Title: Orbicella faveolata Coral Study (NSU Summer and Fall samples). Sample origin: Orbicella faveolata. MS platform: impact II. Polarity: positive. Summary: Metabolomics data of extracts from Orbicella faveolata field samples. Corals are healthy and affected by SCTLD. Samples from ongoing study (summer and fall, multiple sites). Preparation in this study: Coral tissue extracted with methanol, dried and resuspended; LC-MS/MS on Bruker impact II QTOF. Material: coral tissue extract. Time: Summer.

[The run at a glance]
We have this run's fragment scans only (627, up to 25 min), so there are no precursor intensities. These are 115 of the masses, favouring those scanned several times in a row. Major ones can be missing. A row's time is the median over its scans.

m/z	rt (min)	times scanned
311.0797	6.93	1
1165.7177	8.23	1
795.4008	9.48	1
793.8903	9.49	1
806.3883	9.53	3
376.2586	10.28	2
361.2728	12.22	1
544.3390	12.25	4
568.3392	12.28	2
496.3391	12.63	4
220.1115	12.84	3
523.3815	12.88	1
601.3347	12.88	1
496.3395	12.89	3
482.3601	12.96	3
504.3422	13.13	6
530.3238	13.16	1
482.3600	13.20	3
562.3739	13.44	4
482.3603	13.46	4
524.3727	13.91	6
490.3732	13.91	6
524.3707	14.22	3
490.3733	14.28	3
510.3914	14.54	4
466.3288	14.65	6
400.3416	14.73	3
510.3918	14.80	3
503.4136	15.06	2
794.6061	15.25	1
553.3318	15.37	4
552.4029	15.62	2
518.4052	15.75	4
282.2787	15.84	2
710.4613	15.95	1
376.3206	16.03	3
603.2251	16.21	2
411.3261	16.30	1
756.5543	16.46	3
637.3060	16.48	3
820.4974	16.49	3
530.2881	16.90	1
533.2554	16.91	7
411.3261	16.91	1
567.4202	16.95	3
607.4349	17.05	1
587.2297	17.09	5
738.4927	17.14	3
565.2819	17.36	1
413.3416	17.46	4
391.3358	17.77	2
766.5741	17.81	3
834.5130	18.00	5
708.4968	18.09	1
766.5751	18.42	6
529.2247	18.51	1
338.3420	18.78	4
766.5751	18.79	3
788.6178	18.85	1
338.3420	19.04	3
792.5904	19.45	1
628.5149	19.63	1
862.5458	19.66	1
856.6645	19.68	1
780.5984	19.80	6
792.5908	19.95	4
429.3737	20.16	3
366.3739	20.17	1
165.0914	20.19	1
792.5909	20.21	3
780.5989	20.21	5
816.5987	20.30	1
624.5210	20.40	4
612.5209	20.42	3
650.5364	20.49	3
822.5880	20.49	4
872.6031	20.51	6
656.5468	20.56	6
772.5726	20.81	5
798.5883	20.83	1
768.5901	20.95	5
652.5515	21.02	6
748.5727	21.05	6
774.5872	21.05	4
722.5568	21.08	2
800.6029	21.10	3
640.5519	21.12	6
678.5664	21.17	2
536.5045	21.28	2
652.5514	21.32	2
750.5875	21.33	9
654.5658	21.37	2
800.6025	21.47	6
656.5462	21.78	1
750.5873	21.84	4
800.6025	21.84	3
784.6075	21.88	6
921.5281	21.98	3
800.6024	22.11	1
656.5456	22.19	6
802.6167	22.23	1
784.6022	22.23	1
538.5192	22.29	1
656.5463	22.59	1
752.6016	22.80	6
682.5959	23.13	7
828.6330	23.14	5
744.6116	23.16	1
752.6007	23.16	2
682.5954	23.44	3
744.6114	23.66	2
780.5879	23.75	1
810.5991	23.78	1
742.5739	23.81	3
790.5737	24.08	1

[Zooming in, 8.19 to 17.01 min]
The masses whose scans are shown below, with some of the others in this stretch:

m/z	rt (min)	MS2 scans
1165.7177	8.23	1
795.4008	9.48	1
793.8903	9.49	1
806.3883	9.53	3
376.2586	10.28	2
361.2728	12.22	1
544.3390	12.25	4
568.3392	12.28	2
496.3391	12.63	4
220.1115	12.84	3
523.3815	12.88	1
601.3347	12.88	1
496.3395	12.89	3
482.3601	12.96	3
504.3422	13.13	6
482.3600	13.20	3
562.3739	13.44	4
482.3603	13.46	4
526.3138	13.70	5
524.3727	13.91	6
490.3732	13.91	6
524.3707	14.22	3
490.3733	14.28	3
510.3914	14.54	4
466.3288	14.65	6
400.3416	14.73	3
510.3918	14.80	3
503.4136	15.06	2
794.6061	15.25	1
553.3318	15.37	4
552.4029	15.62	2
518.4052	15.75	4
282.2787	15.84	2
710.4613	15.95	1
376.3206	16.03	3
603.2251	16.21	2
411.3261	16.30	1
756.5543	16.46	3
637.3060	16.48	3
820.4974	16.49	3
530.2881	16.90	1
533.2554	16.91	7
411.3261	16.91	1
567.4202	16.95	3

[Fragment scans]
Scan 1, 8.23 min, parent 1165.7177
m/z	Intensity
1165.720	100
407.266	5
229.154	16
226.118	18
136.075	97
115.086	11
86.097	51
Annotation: By mass alone: 136.075 C8H10NO+, 115.086 C5H11N2O+, 86.097 C5H12N+.

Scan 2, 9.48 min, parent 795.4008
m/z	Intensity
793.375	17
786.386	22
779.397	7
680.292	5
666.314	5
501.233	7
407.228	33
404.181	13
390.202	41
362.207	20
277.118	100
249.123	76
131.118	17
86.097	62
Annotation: By mass alone: 131.118 C6H15N2O+, 86.097 C5H12N+.

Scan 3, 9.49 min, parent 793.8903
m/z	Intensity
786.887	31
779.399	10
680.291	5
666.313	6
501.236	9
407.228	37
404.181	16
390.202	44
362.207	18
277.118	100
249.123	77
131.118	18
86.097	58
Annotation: By mass alone: 131.118 C6H15N2O+, 86.097 C5H12N+.

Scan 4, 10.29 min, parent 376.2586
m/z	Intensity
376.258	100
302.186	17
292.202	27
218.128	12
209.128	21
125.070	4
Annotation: Tentatively CC(C)(C)C(=O)Nc1cc(NC(=O)C(C)(C)C)cc(NC(=O)C(C)(C)C)c1 (C21H33N3O3, [M+H]+).
Peaks:
125.070 C6H9N2O+
209.128 C11H17N2O2+
218.128 C12H16N3O+
292.202 C16H26N3O2+ loss of C5H8O
302.186 C17H24N3O2+ loss of C4H10O
376.258 C21H34N3O3+ (precursor)
Chance of each structure for C21H33N3O3 [M+H]+:
CC(C)(C)C(=O)Nc1cc(NC(=O)C(C)(C)C)cc(NC(=O)C(C)(C)C)c1 (68%)
N-[3,5-bis(2-methylbutanoylamino)phenyl]-2-methylbutanamide, CCC(C)C(=O)Nc1cc(NC(=O)C(C)CC)cc(NC(=O)C(C)CC)c1 (6%)
N-[3,5-bis(3-methylbutanoylamino)phenyl]-3-methylbutanamide, CC(C)CC(=O)Nc1cc(NC(=O)CC(C)C)cc(NC(=O)CC(C)C)c1 (3%)
not listed (23%)

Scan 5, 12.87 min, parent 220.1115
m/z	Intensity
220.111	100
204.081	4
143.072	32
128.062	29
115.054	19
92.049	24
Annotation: [M+H]+ of C16H13N, probably N-phenyl-2H-naphthalen-1-imine, C1=Cc2ccccc2C(=Nc2ccccc2)C1.
Peaks:
92.049 C6H6N+
115.054 C9H7+
128.062 C10H8+•
143.072 C10H9N+•
204.081 C15H10N+ loss of CH4
220.111 C16H14N+ (precursor)
Chance of each structure for C16H13N [M+H]+:
N-phenyl-2H-naphthalen-1-imine, C1=Cc2ccccc2C(=Nc2ccccc2)C1 (72%)
N-phenyl-1H-naphthalen-2-imine, C1=Cc2ccccc2CC1=Nc1ccccc1 (6%)
not listed (22%)

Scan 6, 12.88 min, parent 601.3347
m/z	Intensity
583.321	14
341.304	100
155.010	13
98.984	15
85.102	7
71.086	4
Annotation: Probably LPI 18:0, C27H53O12P, as [M+H]+.
Peaks:
71.086 C5H11+
85.102 C6H13+
98.984 H4O4P+
155.010 C3H8O5P+
341.304 C21H41O3+

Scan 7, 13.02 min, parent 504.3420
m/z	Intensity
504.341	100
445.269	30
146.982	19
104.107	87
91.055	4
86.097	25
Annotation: A weak lead: LPC O-16:0, C24H52NO6P, [M+Na]+.
Peaks:
86.097 C5H12N+
91.055 C7H7+
104.107 C5H14NO+
146.982 C2H5NaO4P+
445.269 C21H43NaO6P+ loss of C3H9N
504.341 C24H52NNaO6P+ (precursor)

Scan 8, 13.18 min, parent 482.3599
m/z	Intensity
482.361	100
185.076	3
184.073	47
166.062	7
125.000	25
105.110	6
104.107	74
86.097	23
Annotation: Appears at about the same time as scan 7, and the two masses fit one molecule, C24H52NO6P, as [M+Na]+ there and [M+H]+ here. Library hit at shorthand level: LPC O-16:0 | C24H52NO6P | [M+H]+. Branching and the place of the chain on the backbone are not determined.
Peaks:
86.097 C5H12N+
104.107 C5H14NO+
125.000 C2H6O4P+
166.062 C5H13NO3P+
482.361 C24H53NO6P+ (precursor)

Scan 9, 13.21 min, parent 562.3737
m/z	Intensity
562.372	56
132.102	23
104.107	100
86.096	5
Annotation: Tentatively LDGCC 22:6, CCC=CCC=CCC=CCC=CCC=CCC=CCCC(=O)OCC(O)COC(OCC[N+](C)(C)C)C(=O)[O-] or a related isomer (C32H51NO7, [M+H]+).
Peaks:
86.096 C5H12N+
104.107 C5H14NO+
132.102 C6H14NO2+
562.372 C32H52NO7+ (precursor)

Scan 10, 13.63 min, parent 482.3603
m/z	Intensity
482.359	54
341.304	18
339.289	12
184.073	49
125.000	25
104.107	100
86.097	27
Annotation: Probably LPC O-16:0, C24H52NO6P, as [M+H]+.
Peaks:
86.097 C5H12N+
104.107 C5H14NO+
125.000 C2H6O4P+
339.289 C21H39O3+
341.304 C21H41O3+
482.359 C24H53NO6P+ (precursor)

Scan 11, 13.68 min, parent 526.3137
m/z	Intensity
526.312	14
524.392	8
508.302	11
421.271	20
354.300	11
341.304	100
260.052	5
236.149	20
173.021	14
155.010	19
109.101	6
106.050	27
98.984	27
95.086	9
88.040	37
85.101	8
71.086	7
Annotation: A weak lead: LPS 18:0, C24H48NO9P, [M+H]+.
Peaks:
71.086 C5H11+
85.101 C6H13+
88.040 C3H6NO2+
95.086 C7H11+
98.984 H4O4P+
106.050 C3H8NO3+
109.101 C8H13+
155.010 C3H8O5P+
173.021 C3H10O6P+
236.149 C10H22NO5+
260.052 C6H15NO8P+
341.304 C21H41O3+
354.300 C21H40NO3+
421.271 C21H42O6P+
508.302 C24H47NO8P+ loss of H2O
526.312 C24H49NO9P+ (precursor)

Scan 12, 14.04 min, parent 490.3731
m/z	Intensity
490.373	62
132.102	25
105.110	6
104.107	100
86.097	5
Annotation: Likely LDGCC 16:0, CCCCCCCCCCCCCCCC(=O)OCC(O)COC(OCC[N+](C)(C)C)C(=O)[O-] or a close isomer (C26H51NO7, [M+H]+).
Peaks:
86.097 C5H12N+
104.107 C5H14NO+
132.102 C6H14NO2+
490.373 C26H52NO7+ (precursor)

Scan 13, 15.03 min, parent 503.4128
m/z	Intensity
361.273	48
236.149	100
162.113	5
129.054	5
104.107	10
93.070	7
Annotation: By mass alone: 104.107 C5H14NO+, 93.070 C7H9+.

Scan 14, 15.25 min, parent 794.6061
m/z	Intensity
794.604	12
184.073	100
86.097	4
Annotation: Likely formula C46H84NO7P ([M+H]+, ion C46H85NO7P+).
Peaks:
86.097 C5H12N+
794.604 C46H85NO7P+ (precursor)

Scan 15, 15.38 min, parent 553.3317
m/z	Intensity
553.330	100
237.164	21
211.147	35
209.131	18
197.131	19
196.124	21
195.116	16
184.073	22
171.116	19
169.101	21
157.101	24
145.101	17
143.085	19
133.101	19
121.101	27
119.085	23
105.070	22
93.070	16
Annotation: By mass alone: 171.116 C13H15+, 169.101 C13H13+, 157.101 C12H13+, 145.101 C11H13+, 143.085 C11H11+, 133.101 C10H13+, 121.101 C9H13+, 119.085 C9H11+, 105.070 C8H9+, 93.070 C7H9+.

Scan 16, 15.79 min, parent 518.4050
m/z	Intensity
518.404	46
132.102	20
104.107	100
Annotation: Tentatively LDGCC 18:0, CCCCCCCCCCCCCCCCCC(=O)OCC(O)COC(OCC[N+](C)(C)C)C(=O)[O-] or a related isomer (C28H55NO7, [M+H]+).
Peaks:
104.107 C5H14NO+
132.102 C6H14NO2+
518.404 C28H56NO7+ (precursor)

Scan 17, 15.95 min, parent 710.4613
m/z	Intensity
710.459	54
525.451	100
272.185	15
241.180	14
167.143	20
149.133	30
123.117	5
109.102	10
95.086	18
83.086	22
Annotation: A weak lead: PS 29:0;O, C35H68NO11P, [M+H]+.
Peaks:
83.086 C6H11+
95.086 C7H11+
109.102 C8H13+
123.117 C9H15+
149.133 C11H17+
167.143 C11H19O+
241.180 C14H25O3+
272.185 C14H26NO4+
525.451 C32H61O5+
710.459 C35H69NO11P+ (precursor)

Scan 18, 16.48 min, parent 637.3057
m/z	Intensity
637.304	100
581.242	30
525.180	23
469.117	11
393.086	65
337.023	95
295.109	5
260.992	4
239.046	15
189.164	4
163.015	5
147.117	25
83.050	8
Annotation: Tentatively CC(C)(C)c1ccc(OP2(=O)OCC3(CO2)COP(=O)(Oc2ccc(C(C)(C)C)cc2C(C)(C)C)OC3)c(C(C)(C)C)c1 (C33H50O8P2, [M+H]+).
Peaks:
83.050 C5H7O+
147.117 C11H15+
163.015 C5H8O4P+
189.164 C14H21+
239.046 C11H12O4P+
260.992 C5H11O8P2+
295.109 C15H20O4P+
337.023 C11H15O8P2+
393.086 C15H23O8P2+
469.117 C21H27O8P2+
525.180 C25H35O8P2+
581.242 C29H43O8P2+ loss of C4H8
637.304 C33H51O8P2+ (precursor)
Chance of each structure for C33H50O8P2 [M+H]+:
CC(C)(C)c1ccc(OP2(=O)OCC3(CO2)COP(=O)(Oc2ccc(C(C)(C)C)cc2C(C)(C)C)OC3)c(C(C)(C)C)c1 (63%)
not listed (37%)

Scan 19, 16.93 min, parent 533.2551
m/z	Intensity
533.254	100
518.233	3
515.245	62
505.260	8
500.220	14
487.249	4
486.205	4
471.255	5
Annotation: Likely formula C33H32N4O3 ([M+H]+, ion C33H33N4O3+). Likely class: Tetrapyrroles and derivatives.
Peaks:
471.255 C32H31N4+ loss of CH2O3
487.249 C32H31N4O+ loss of CH2O2
500.220 C32H28N4O2+•
505.260 C32H33N4O2+ loss of CO
515.245 C33H31N4O2+ loss of H2O
533.254 C33H33N4O3+ (precursor)

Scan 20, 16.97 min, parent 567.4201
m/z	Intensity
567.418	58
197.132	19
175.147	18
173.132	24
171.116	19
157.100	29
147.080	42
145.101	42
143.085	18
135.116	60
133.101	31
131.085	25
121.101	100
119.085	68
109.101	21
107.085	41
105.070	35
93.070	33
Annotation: Tentative composition C40H55O2+.
Peaks:
93.070 C7H9+
105.070 C8H9+
107.085 C8H11+
109.101 C8H13+
119.085 C9H11+
121.101 C9H13+
131.085 C10H11+
133.101 C10H13+
135.116 C10H15+
143.085 C11H11+
145.101 C11H13+
147.080 C10H11O+
157.100 C12H13+
171.116 C13H15+
173.132 C13H17+
175.147 C13H19+
197.132 C15H17+
567.418 C40H55O2+ (precursor)
Chance of each structure for C40H54O2 [M+H]+:
Eschscholtzxanthin, CC(C=CC=CC(C)=CC=CC(C)=CC=C1C(C)=CC(O)CC1(C)C)=CC=CC(C)=CC=C1C(C)=CC(O)CC1(C)C (21%)
CC(C=CC=C(C)C=CC1C(C)=CC=CC1(C)C)=CC=CC=C(C)C=CC=C(C)C(=O)CC1=C(C)CC(O)CC1(C)C (in silico) (3%)
not listed (76%)

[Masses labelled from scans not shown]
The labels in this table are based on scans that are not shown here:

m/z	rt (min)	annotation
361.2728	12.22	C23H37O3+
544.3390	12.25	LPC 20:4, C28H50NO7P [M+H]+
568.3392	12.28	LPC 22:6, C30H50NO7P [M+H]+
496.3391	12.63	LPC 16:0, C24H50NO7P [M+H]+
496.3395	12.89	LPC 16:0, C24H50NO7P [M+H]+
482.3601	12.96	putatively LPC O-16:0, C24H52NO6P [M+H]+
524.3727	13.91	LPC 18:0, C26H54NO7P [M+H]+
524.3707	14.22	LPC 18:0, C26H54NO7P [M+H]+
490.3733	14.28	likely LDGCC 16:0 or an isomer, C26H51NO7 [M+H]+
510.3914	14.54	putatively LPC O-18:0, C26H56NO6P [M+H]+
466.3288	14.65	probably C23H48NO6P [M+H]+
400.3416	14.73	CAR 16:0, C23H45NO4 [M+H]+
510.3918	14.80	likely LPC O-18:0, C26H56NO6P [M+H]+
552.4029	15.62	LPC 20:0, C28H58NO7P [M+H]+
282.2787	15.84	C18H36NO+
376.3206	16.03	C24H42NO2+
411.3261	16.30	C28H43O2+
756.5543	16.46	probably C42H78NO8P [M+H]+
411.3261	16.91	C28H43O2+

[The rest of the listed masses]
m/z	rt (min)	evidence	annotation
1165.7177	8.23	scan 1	unknown
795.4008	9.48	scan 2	unknown
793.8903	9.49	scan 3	unknown
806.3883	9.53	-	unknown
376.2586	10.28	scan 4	tentatively CC(C)(C)C(=O)Nc1cc(NC(=O)C(C)(C)C)cc(NC(=O)C(C)(C)C)c1, C21H33N3O3 [M+H]+, usually a lab contaminant
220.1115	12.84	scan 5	likely N-phenyl-2H-naphthalen-1-imine, C16H13N [M+H]+
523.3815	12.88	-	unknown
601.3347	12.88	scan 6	likely LPI 18:0, C27H53O12P [M+H]+
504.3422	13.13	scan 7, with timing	probably [M+Na]+ of the molecule that gives 482.3600 (putatively LPC O-16:0)
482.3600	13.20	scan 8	putatively LPC O-16:0, C24H52NO6P [M+H]+
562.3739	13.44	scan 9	tentatively LDGCC 22:6 or an isomer, C32H51NO7 [M+H]+
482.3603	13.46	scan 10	likely LPC O-16:0, C24H52NO6P [M+H]+
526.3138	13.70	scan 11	tentatively LPS 18:0, C24H48NO9P [M+H]+
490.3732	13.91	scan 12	likely LDGCC 16:0 or an isomer, C26H51NO7 [M+H]+
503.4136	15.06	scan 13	unknown
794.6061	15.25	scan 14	probably C46H84NO7P [M+H]+
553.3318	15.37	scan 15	unknown
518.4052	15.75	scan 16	tentatively LDGCC 18:0 or an isomer, C28H55NO7 [M+H]+
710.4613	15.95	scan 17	tentatively PS 29:0;O, C35H68NO11P [M+H]+
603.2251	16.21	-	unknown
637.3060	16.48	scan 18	tentatively CC(C)(C)c1ccc(OP2(=O)OCC3(CO2)COP(=O)(Oc2ccc(C(C)(C)C)cc2C(C)(C)C)OC3)c(C(C)(C)C)c1, C33H50O8P2 [M+H]+, usually a lab contaminant
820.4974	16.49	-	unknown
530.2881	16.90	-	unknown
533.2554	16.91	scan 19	probably C33H32N4O3 [M+H]+
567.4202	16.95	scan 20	tentatively C40H55O2+

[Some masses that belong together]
- At 13.20 min, 2 masses probably come from one molecule, putatively LPC O-16:0 (C24H52NO6P): 482.3600 [M+H]+ and 504.3422 [M+Na]+.